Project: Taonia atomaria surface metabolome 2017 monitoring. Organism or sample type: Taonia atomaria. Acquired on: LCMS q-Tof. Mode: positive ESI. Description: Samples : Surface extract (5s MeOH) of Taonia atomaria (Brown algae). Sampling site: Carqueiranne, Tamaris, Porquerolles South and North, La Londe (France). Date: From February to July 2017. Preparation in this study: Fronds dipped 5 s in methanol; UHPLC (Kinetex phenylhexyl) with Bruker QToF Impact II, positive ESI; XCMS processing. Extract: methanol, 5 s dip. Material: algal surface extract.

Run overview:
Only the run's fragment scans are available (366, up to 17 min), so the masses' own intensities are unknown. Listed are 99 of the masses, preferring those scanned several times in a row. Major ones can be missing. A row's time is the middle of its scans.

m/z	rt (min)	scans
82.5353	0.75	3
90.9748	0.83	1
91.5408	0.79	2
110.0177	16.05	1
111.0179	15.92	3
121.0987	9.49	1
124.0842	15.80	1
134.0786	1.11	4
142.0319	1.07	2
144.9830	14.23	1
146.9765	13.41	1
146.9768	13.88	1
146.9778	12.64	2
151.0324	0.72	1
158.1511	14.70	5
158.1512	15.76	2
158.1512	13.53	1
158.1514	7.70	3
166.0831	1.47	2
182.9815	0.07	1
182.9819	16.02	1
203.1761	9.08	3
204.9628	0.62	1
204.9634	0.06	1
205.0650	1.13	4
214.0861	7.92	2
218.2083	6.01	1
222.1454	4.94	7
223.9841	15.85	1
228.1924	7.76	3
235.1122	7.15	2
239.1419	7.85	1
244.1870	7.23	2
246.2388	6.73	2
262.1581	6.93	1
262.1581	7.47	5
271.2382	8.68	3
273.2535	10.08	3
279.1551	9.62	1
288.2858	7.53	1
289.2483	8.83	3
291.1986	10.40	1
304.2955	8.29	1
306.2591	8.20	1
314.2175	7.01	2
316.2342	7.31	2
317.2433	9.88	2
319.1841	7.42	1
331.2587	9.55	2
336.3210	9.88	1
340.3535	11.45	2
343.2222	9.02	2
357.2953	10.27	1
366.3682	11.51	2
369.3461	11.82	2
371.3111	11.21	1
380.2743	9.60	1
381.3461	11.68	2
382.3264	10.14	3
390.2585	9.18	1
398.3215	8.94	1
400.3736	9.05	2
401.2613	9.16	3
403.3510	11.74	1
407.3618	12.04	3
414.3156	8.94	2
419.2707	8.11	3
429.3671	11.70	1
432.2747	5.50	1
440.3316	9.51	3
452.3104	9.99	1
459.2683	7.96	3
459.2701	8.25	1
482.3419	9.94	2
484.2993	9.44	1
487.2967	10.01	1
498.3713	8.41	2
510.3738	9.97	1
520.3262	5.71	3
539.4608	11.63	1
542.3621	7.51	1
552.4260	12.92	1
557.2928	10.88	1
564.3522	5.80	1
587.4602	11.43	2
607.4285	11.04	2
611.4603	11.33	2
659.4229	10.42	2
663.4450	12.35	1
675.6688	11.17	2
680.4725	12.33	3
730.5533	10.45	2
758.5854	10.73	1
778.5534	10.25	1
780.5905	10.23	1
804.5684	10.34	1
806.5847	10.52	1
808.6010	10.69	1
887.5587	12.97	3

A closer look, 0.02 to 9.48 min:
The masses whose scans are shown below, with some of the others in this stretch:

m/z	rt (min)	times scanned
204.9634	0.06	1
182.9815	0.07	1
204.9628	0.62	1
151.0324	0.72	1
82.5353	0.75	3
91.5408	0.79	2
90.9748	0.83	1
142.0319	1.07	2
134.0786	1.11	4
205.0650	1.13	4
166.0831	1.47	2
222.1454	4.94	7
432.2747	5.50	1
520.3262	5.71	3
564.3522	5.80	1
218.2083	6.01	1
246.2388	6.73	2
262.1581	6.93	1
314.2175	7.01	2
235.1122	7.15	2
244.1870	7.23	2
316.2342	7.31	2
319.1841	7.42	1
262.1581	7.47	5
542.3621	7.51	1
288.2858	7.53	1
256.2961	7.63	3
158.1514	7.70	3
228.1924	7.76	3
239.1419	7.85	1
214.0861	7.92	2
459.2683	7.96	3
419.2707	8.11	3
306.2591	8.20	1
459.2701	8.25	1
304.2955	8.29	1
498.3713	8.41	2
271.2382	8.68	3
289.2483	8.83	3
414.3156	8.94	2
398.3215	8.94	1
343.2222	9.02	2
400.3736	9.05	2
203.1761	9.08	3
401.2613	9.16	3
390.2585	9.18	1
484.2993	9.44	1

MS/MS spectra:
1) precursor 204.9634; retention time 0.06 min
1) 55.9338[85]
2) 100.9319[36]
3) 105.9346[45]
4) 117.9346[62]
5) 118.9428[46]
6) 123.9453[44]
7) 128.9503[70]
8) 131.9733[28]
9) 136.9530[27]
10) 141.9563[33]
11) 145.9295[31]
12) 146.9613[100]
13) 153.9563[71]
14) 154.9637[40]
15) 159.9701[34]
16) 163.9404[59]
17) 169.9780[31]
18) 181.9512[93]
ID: Reads as inorganic or metal-containing ion.

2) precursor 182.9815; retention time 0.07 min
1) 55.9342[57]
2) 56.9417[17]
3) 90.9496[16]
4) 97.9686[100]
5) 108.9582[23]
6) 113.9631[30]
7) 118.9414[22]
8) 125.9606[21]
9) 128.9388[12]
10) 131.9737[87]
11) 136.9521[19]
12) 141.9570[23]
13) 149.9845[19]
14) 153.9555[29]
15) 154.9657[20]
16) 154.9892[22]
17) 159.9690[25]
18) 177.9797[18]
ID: Reads as inorganic or metal-containing ion.

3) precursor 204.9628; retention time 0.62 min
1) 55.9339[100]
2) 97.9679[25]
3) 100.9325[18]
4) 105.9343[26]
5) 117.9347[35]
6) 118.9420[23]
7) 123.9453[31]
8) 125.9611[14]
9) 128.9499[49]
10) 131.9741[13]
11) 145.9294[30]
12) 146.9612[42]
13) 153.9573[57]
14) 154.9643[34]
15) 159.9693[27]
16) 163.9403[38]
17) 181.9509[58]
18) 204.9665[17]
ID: Reads as inorganic or metal-containing ion.

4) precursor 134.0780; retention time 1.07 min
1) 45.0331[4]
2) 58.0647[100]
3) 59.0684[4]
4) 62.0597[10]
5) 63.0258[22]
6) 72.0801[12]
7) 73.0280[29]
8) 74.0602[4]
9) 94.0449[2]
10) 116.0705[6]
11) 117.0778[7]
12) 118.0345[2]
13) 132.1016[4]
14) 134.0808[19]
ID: Ion C5H12NO3+, likely [M+H]+ of C5H11NO3; structure open.
Peak assignments: 45.0331: C2H5O+ (C3H7NO2 lost); 58.0647: C3H8N+ (C2H4O3 lost); 62.0597: C2H8NO+ (C3H4O2 lost); 72.0801: C4H10N+ (CH2O3 lost); 73.0280: C3H5O2+ (C2H7NO lost); 116.0705: C5H10NO2+ (H2O lost); 134.0808: C5H12NO3+ precursor

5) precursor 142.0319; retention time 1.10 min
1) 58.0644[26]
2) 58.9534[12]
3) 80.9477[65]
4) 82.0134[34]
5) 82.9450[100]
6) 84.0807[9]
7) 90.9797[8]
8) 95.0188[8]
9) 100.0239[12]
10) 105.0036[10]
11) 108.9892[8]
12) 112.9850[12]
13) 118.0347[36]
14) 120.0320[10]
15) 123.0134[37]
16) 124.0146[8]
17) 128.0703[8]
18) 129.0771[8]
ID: No formula scored well. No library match.

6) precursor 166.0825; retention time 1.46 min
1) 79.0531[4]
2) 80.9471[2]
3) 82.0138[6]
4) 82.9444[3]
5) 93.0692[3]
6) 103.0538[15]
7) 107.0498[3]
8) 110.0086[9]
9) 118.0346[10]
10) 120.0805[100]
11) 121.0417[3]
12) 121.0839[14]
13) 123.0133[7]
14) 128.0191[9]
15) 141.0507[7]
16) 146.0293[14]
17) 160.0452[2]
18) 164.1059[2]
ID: Ion C9H12NO2+, likely [M+H]+ of C9H11NO2; structure open.
Peak assignments: 103.0538: C8H7+ (CH5NO2 lost); 120.0805: C8H10N+ (CH2O2 lost)

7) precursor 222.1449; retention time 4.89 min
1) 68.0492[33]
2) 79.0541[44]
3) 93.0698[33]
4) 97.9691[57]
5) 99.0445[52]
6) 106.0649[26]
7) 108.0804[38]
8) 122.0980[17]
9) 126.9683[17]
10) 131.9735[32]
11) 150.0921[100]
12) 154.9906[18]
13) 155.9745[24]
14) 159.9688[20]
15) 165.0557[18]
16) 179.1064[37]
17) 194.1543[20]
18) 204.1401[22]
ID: The ion is C13H20NO2+.
Peak assignments: 68.0492: C4H6N+ (C9H14O2 lost); 79.0541: C6H7+ (C7H13NO2 lost); 93.0698: C7H9+ (C6H11NO2 lost); 99.0445: C5H7O2+ (C8H13N lost); 106.0649: C7H8N+ (C6H12O2 lost); 108.0804: C7H10N+ (C6H10O2 lost); 150.0921: C9H12NO+ (C4H8O lost); 179.1064: C11H15O2+ (C2H5N lost); 194.1543: C12H20NO+ (CO lost)

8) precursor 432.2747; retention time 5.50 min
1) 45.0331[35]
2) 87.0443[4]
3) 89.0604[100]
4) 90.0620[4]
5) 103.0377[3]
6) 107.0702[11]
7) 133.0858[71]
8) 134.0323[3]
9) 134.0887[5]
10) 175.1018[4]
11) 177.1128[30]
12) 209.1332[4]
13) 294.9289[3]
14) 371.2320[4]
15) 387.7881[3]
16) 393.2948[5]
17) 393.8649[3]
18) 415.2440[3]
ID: [M+NH4]+ of C18H38O10, probably Nonaethylene glycol, OCCOCCOCCOCCOCCOCCOCCOCCOCCO.
Ranked candidates for C18H38O10 [M+NH4]+: Nonaethylene glycol, OCCOCCOCCOCCOCCOCCOCCOCCOCCO, p=79%; not listed, p=21%
Peak assignments: 45.0331: C2H5O+; 89.0604: C4H9O2+ (*CCOCCO); 107.0702: C4H11O3+ (*OCCOCCO); 133.0858: C6H13O3+ (*CCOCCOCCO); 177.1128: C8H17O4+ (*CCOCCOCCOCCO)

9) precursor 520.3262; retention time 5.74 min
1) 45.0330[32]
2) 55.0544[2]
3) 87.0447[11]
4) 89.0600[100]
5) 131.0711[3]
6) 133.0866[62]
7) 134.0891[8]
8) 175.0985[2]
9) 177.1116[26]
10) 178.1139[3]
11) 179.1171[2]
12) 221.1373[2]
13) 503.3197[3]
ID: undecaethylene glycol, OCCOCCOCCOCCOCCOCCOCCOCCOCCOCCOCCO; C22H46O12, [M+NH4]+. No standard was run.
Ranked candidates for C22H46O12 [M+NH4]+: undecaethylene glycol, OCCOCCOCCOCCOCCOCCOCCOCCOCCOCCOCCO, p=93%; not listed, p=7%
Peak assignments: 45.0330: C2H5O+; 87.0447: C4H7O2+; 89.0600: C4H9O2+ (*CCOCCO); 133.0866: C6H13O3+ (*CCOCCOCCO); 177.1116: C8H17O4+ (*CCOCCOCCOCCO)

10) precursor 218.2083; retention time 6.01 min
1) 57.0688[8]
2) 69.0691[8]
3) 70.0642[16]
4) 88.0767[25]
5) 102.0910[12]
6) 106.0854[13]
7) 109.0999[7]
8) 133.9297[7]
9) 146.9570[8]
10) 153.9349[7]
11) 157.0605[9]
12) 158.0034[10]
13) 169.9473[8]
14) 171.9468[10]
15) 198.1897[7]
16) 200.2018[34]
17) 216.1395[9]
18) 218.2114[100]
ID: The ion is C12H28NO2+. A better scan would help confirm this.

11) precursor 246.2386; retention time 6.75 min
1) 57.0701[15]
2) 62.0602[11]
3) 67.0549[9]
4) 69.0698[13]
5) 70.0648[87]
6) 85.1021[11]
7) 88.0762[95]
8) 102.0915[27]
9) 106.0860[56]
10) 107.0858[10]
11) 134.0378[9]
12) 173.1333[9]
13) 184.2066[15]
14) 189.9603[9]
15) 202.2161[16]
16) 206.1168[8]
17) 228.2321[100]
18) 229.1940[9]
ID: No formula scored well. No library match.

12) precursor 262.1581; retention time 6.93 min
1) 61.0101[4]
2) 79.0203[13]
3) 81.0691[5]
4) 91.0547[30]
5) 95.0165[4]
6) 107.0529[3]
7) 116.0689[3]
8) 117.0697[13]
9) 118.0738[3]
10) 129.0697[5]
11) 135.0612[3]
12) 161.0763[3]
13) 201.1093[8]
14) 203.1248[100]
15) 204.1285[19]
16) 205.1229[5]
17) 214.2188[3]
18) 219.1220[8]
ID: Small ions: 117.0697 C9H9+, 91.0547 C7H7+. Often a marker: 91.0547 (benzyl or tropylium); isomers are possible. No formula scored well. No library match.

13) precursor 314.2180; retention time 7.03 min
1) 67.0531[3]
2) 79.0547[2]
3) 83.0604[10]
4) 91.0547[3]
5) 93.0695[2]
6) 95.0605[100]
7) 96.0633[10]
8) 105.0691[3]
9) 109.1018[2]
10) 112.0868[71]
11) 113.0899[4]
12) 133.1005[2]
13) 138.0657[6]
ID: Ion C19H28N3O+, likely [M+H]+ of C19H27N3O; structure open.
Peak assignments: 83.0604: C4H7N2+; 95.0605: C5H7N2+; 112.0868: C5H10N3+; 138.0657: C6H8N3O+ (C13H20 lost)

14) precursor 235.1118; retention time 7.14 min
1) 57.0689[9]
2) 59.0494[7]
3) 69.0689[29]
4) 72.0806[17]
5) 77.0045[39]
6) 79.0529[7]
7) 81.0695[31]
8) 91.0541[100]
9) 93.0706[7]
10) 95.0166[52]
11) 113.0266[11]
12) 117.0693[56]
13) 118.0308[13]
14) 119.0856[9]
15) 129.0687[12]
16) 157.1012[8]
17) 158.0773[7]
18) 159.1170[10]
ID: Small ions: 159.1170 C12H15+, 157.1012 C12H13+, 117.0693 C9H9+, 93.0706 C7H9+, 91.0541 C7H7+, 81.0695 C6H9+, 72.0806 C4H10N+, 69.0689 C5H9+, 59.0494 C3H7O+, 57.0689 C4H9+. Often a marker: 91.0541 (benzyl or tropylium); isomers are possible. No formula scored well. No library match.

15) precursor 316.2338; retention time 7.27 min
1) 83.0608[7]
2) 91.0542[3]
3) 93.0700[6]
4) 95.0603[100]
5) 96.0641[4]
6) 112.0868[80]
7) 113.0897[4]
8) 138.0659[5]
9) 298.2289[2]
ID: Ion C19H30N3O+, likely [M+H]+ of C19H29N3O; structure open.
Peak assignments: 83.0608: C4H7N2+; 93.0700: C7H9+; 95.0603: C5H7N2+; 112.0868: C5H10N3+; 138.0659: C6H8N3O+ (C13H22 lost)

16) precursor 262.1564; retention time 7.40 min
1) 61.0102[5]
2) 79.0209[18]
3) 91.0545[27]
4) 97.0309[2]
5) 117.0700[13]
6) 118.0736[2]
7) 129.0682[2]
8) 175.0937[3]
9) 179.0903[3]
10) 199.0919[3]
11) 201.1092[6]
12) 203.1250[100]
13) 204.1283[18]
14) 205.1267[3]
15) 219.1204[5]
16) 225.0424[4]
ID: Small ions: 117.0700 C9H9+, 91.0545 C7H7+. Often a marker: 91.0545 (benzyl or tropylium); isomers are possible. No formula scored well. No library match.

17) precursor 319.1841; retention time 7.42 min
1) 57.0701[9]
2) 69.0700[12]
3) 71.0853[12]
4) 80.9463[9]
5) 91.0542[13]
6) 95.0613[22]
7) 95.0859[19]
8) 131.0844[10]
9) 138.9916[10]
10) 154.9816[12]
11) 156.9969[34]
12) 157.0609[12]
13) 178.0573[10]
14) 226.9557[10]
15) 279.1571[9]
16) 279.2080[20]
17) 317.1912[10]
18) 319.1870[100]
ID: Small ions: 95.0859 C7H11+, 91.0542 C7H7+, 71.0853 C5H11+, 69.0700 C5H9+, 57.0701 C4H9+. Often a marker: 91.0542 (benzyl or tropylium); isomers are possible. No formula scored well. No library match.

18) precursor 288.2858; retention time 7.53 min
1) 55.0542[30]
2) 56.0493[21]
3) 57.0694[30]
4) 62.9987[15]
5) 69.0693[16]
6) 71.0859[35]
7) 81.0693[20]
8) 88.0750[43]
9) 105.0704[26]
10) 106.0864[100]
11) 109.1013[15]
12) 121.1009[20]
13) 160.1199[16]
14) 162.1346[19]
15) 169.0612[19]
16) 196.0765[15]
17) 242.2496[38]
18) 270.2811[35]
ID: Ion formula probably C17H38NO2+. A better scan would help confirm this.
Peak assignments: 55.0542: C4H7+; 57.0694: C4H9+; 69.0693: C5H9+; 71.0859: C5H11+; 81.0693: C6H9+; 109.1013: C8H13+; 121.1009: C9H13+

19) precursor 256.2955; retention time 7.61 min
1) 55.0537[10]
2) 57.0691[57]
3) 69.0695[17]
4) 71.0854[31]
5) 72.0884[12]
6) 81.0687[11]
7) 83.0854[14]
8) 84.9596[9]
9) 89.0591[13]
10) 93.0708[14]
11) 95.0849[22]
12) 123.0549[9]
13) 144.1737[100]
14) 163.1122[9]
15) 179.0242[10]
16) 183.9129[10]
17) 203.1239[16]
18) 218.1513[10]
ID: Small ions: 55.0537 C4H7+. No formula scored well. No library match.

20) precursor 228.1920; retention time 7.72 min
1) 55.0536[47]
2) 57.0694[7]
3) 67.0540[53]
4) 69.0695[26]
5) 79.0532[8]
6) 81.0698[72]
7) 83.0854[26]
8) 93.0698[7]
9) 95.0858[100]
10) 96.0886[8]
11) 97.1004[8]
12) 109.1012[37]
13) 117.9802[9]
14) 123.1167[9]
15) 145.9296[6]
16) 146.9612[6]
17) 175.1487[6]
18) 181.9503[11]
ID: No formula scored well. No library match.

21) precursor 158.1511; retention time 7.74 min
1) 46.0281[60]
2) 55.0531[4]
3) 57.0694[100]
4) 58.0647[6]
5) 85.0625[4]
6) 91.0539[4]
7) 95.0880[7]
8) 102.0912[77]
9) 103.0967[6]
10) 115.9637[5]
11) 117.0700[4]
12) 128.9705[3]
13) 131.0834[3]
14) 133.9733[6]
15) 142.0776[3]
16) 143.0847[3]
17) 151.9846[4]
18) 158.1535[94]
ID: No formula scored well. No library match.

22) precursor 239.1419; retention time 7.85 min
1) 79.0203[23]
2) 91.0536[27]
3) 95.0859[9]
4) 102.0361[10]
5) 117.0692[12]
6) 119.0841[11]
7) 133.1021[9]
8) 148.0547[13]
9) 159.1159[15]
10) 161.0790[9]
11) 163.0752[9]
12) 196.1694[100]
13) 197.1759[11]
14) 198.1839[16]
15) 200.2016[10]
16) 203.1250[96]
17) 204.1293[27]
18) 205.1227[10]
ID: Small ions: 159.1159 C12H15+, 117.0692 C9H9+, 95.0859 C7H11+, 91.0536 C7H7+. Often a marker: 91.0536 (benzyl or tropylium); isomers are possible. No formula scored well. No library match.

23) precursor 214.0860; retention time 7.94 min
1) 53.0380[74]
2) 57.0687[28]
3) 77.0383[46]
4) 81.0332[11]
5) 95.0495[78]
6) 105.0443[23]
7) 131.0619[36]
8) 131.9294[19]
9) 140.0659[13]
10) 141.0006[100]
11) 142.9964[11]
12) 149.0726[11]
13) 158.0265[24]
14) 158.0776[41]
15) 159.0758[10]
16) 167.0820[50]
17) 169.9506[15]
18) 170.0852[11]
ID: Small ions: 105.0443 C6H5N2+, 95.0495 C6H7O+, 77.0383 C6H5+, 53.0380 C4H5+. No formula scored well. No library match.

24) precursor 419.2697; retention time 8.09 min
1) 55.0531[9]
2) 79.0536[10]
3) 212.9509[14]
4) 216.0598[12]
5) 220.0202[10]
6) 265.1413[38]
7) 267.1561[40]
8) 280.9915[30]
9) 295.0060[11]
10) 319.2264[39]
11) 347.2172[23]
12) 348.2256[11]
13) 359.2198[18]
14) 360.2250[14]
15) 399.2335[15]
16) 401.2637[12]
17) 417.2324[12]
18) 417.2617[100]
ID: Mass differences fit H2O to 401.2637. Small ions: 79.0536 C6H7+. No formula scored well. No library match.

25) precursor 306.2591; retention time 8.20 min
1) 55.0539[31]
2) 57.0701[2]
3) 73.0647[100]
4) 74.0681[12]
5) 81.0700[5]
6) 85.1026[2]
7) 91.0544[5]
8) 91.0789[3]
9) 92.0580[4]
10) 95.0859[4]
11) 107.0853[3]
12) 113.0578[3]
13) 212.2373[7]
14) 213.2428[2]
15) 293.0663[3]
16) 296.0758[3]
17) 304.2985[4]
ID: Small ions: 91.0544 C7H7+, 81.0700 C6H9+, 55.0539 C4H7+. No formula scored well. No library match.

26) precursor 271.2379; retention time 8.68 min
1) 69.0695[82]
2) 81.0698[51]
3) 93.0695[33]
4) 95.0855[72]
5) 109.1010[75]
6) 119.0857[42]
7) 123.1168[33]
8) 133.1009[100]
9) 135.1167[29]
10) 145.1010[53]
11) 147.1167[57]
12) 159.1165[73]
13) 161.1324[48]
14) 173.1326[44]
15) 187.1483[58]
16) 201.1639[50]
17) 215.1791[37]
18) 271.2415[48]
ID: Ion formula probably C20H31+.
Peak assignments: 69.0695: C5H9+; 81.0698: C6H9+ (C14H22 lost); 93.0695: C7H9+ (C13H22 lost); 95.0855: C7H11+ (C13H20 lost); 109.1010: C8H13+ (C12H18 lost); 119.0857: C9H11+ (C11H20 lost); 123.1168: C9H15+ (C11H16 lost); 133.1009: C10H13+ (C10H18 lost); 135.1167: C10H15+ (C10H16 lost); 145.1010: C11H13+ (C9H18 lost); 147.1167: C11H15+ (C9H16 lost); 159.1165: C12H15+ (C8H16 lost); 161.1324: C12H17+ (C8H14 lost); 173.1326: C13H17+ (C7H14 lost); 187.1483: C14H19+ (C6H12 lost); 201.1639: C15H21+ (C5H10 lost); 215.1791: C16H23+ (C4H8 lost); 271.2415: C20H31+ precursor

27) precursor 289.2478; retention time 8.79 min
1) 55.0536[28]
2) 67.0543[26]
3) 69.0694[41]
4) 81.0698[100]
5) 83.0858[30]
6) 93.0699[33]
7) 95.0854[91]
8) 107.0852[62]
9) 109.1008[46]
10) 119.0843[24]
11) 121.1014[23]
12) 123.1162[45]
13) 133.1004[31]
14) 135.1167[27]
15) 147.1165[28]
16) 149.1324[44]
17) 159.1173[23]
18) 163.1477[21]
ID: Ion formula probably C20H33O+.
Peak assignments: 55.0536: C4H7+; 67.0543: C5H7+; 69.0694: C5H9+; 81.0698: C6H9+; 83.0858: C6H11+; 93.0699: C7H9+ (C13H24O lost); 95.0854: C7H11+ (C13H22O lost); 107.0852: C8H11+ (C12H22O lost); 109.1008: C8H13+ (C12H20O lost); 121.1014: C9H13+ (C11H20O lost); 123.1162: C9H15+ (C11H18O lost); 133.1004: C10H13+ (C10H20O lost); 135.1167: C10H15+ (C10H18O lost); 147.1165: C11H15+ (C9H18O lost); 149.1324: C11H17+ (C9H16O lost); 159.1173: C12H15+ (C8H18O lost); 163.1477: C12H19+ (C8H14O lost)

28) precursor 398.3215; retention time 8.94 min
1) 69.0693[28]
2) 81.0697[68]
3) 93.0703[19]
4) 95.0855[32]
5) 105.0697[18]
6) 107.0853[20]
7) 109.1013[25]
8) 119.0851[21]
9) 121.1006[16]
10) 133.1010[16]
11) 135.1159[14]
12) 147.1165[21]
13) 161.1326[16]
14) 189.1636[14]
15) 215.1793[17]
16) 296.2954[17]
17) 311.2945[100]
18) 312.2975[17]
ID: Small ions: 161.1326 C12H17+, 147.1165 C11H15+, 135.1159 C10H15+, 133.1010 C10H13+, 121.1006 C9H13+, 119.0851 C9H11+, 109.1013 C8H13+, 107.0853 C8H11+, 105.0697 C8H9+, 95.0855 C7H11+, 93.0703 C7H9+, 81.0697 C6H9+, 69.0693 C5H9+. Tentative formulas, best first: C23H44NO4+ 0.49. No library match.

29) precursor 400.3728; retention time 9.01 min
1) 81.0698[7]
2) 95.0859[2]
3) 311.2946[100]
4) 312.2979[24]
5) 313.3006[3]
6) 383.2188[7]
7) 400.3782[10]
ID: Tentatively 2-hydroxyethyl-dimethyl-(2-octadecanoyloxyethyl)azanium, CCCCCCCCCCCCCCCCCC(=O)OCC[N+](C)(C)CCO or a related isomer (C24H50NO3, [M]+).
Peak assignments: 81.0698: C6H9+; 311.2946: C20H39O2+ (C4H11NO lost); 400.3782: C24H50NO3+ precursor

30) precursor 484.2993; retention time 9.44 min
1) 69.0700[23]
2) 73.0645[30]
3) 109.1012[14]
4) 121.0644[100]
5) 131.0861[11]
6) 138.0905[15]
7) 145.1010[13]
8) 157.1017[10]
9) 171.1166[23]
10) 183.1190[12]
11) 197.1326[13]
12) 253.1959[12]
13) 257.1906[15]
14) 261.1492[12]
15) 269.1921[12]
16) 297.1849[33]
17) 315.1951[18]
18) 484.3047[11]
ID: Small ions: 171.1166 C13H15+, 157.1017 C12H13+, 145.1010 C11H13+, 131.0861 C10H11+, 109.1012 C8H13+, 69.0700 C5H9+. No formula scored well. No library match.

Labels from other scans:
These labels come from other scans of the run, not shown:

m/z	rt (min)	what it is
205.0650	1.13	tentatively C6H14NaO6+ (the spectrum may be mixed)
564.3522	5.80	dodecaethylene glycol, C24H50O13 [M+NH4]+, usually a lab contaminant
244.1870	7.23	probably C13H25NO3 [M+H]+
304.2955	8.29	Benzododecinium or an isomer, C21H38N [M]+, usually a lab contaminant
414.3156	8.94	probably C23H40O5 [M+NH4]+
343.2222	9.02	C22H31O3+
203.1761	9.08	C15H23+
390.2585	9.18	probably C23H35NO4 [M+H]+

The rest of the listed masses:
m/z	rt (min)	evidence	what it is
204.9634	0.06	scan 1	probably an inorganic or metal-containing ion
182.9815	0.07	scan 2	probably an inorganic or metal-containing ion
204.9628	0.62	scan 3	probably an inorganic or metal-containing ion
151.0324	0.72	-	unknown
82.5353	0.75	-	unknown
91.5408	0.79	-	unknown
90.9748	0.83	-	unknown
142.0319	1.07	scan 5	unknown
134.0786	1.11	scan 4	probably C5H11NO3 [M+H]+
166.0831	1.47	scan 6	probably C9H11NO2 [M+H]+
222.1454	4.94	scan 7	C13H20NO2+
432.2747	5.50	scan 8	likely Nonaethylene glycol, C18H38O10 [M+NH4]+, usually a lab contaminant
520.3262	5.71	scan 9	undecaethylene glycol, C22H46O12 [M+NH4]+, usually a lab contaminant
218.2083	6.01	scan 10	probably C12H28NO2+
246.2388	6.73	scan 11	unknown
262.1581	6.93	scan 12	unknown
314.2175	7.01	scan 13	probably C19H27N3O [M+H]+
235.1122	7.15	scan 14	unknown
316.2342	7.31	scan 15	probably C19H29N3O [M+H]+
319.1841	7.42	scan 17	unknown
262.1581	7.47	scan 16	unknown
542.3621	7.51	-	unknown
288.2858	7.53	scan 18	tentatively C17H38NO2+
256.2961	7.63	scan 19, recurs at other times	unknown (perhaps background, or a peak's tail)
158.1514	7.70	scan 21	unknown
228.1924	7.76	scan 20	unknown
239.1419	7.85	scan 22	unknown
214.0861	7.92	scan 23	unknown
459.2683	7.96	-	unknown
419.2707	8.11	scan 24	unknown
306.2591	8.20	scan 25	unknown
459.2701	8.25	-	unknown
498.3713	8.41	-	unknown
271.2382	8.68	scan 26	tentatively C20H31+
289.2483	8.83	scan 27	tentatively C20H33O+
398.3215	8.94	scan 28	unknown
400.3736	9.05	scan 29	tentatively 2-hydroxyethyl-dimethyl-(2-octadecanoyloxyethyl)azanium or an isomer, C24H50NO3 [M]+, usually a lab contaminant
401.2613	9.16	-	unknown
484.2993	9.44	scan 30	unknown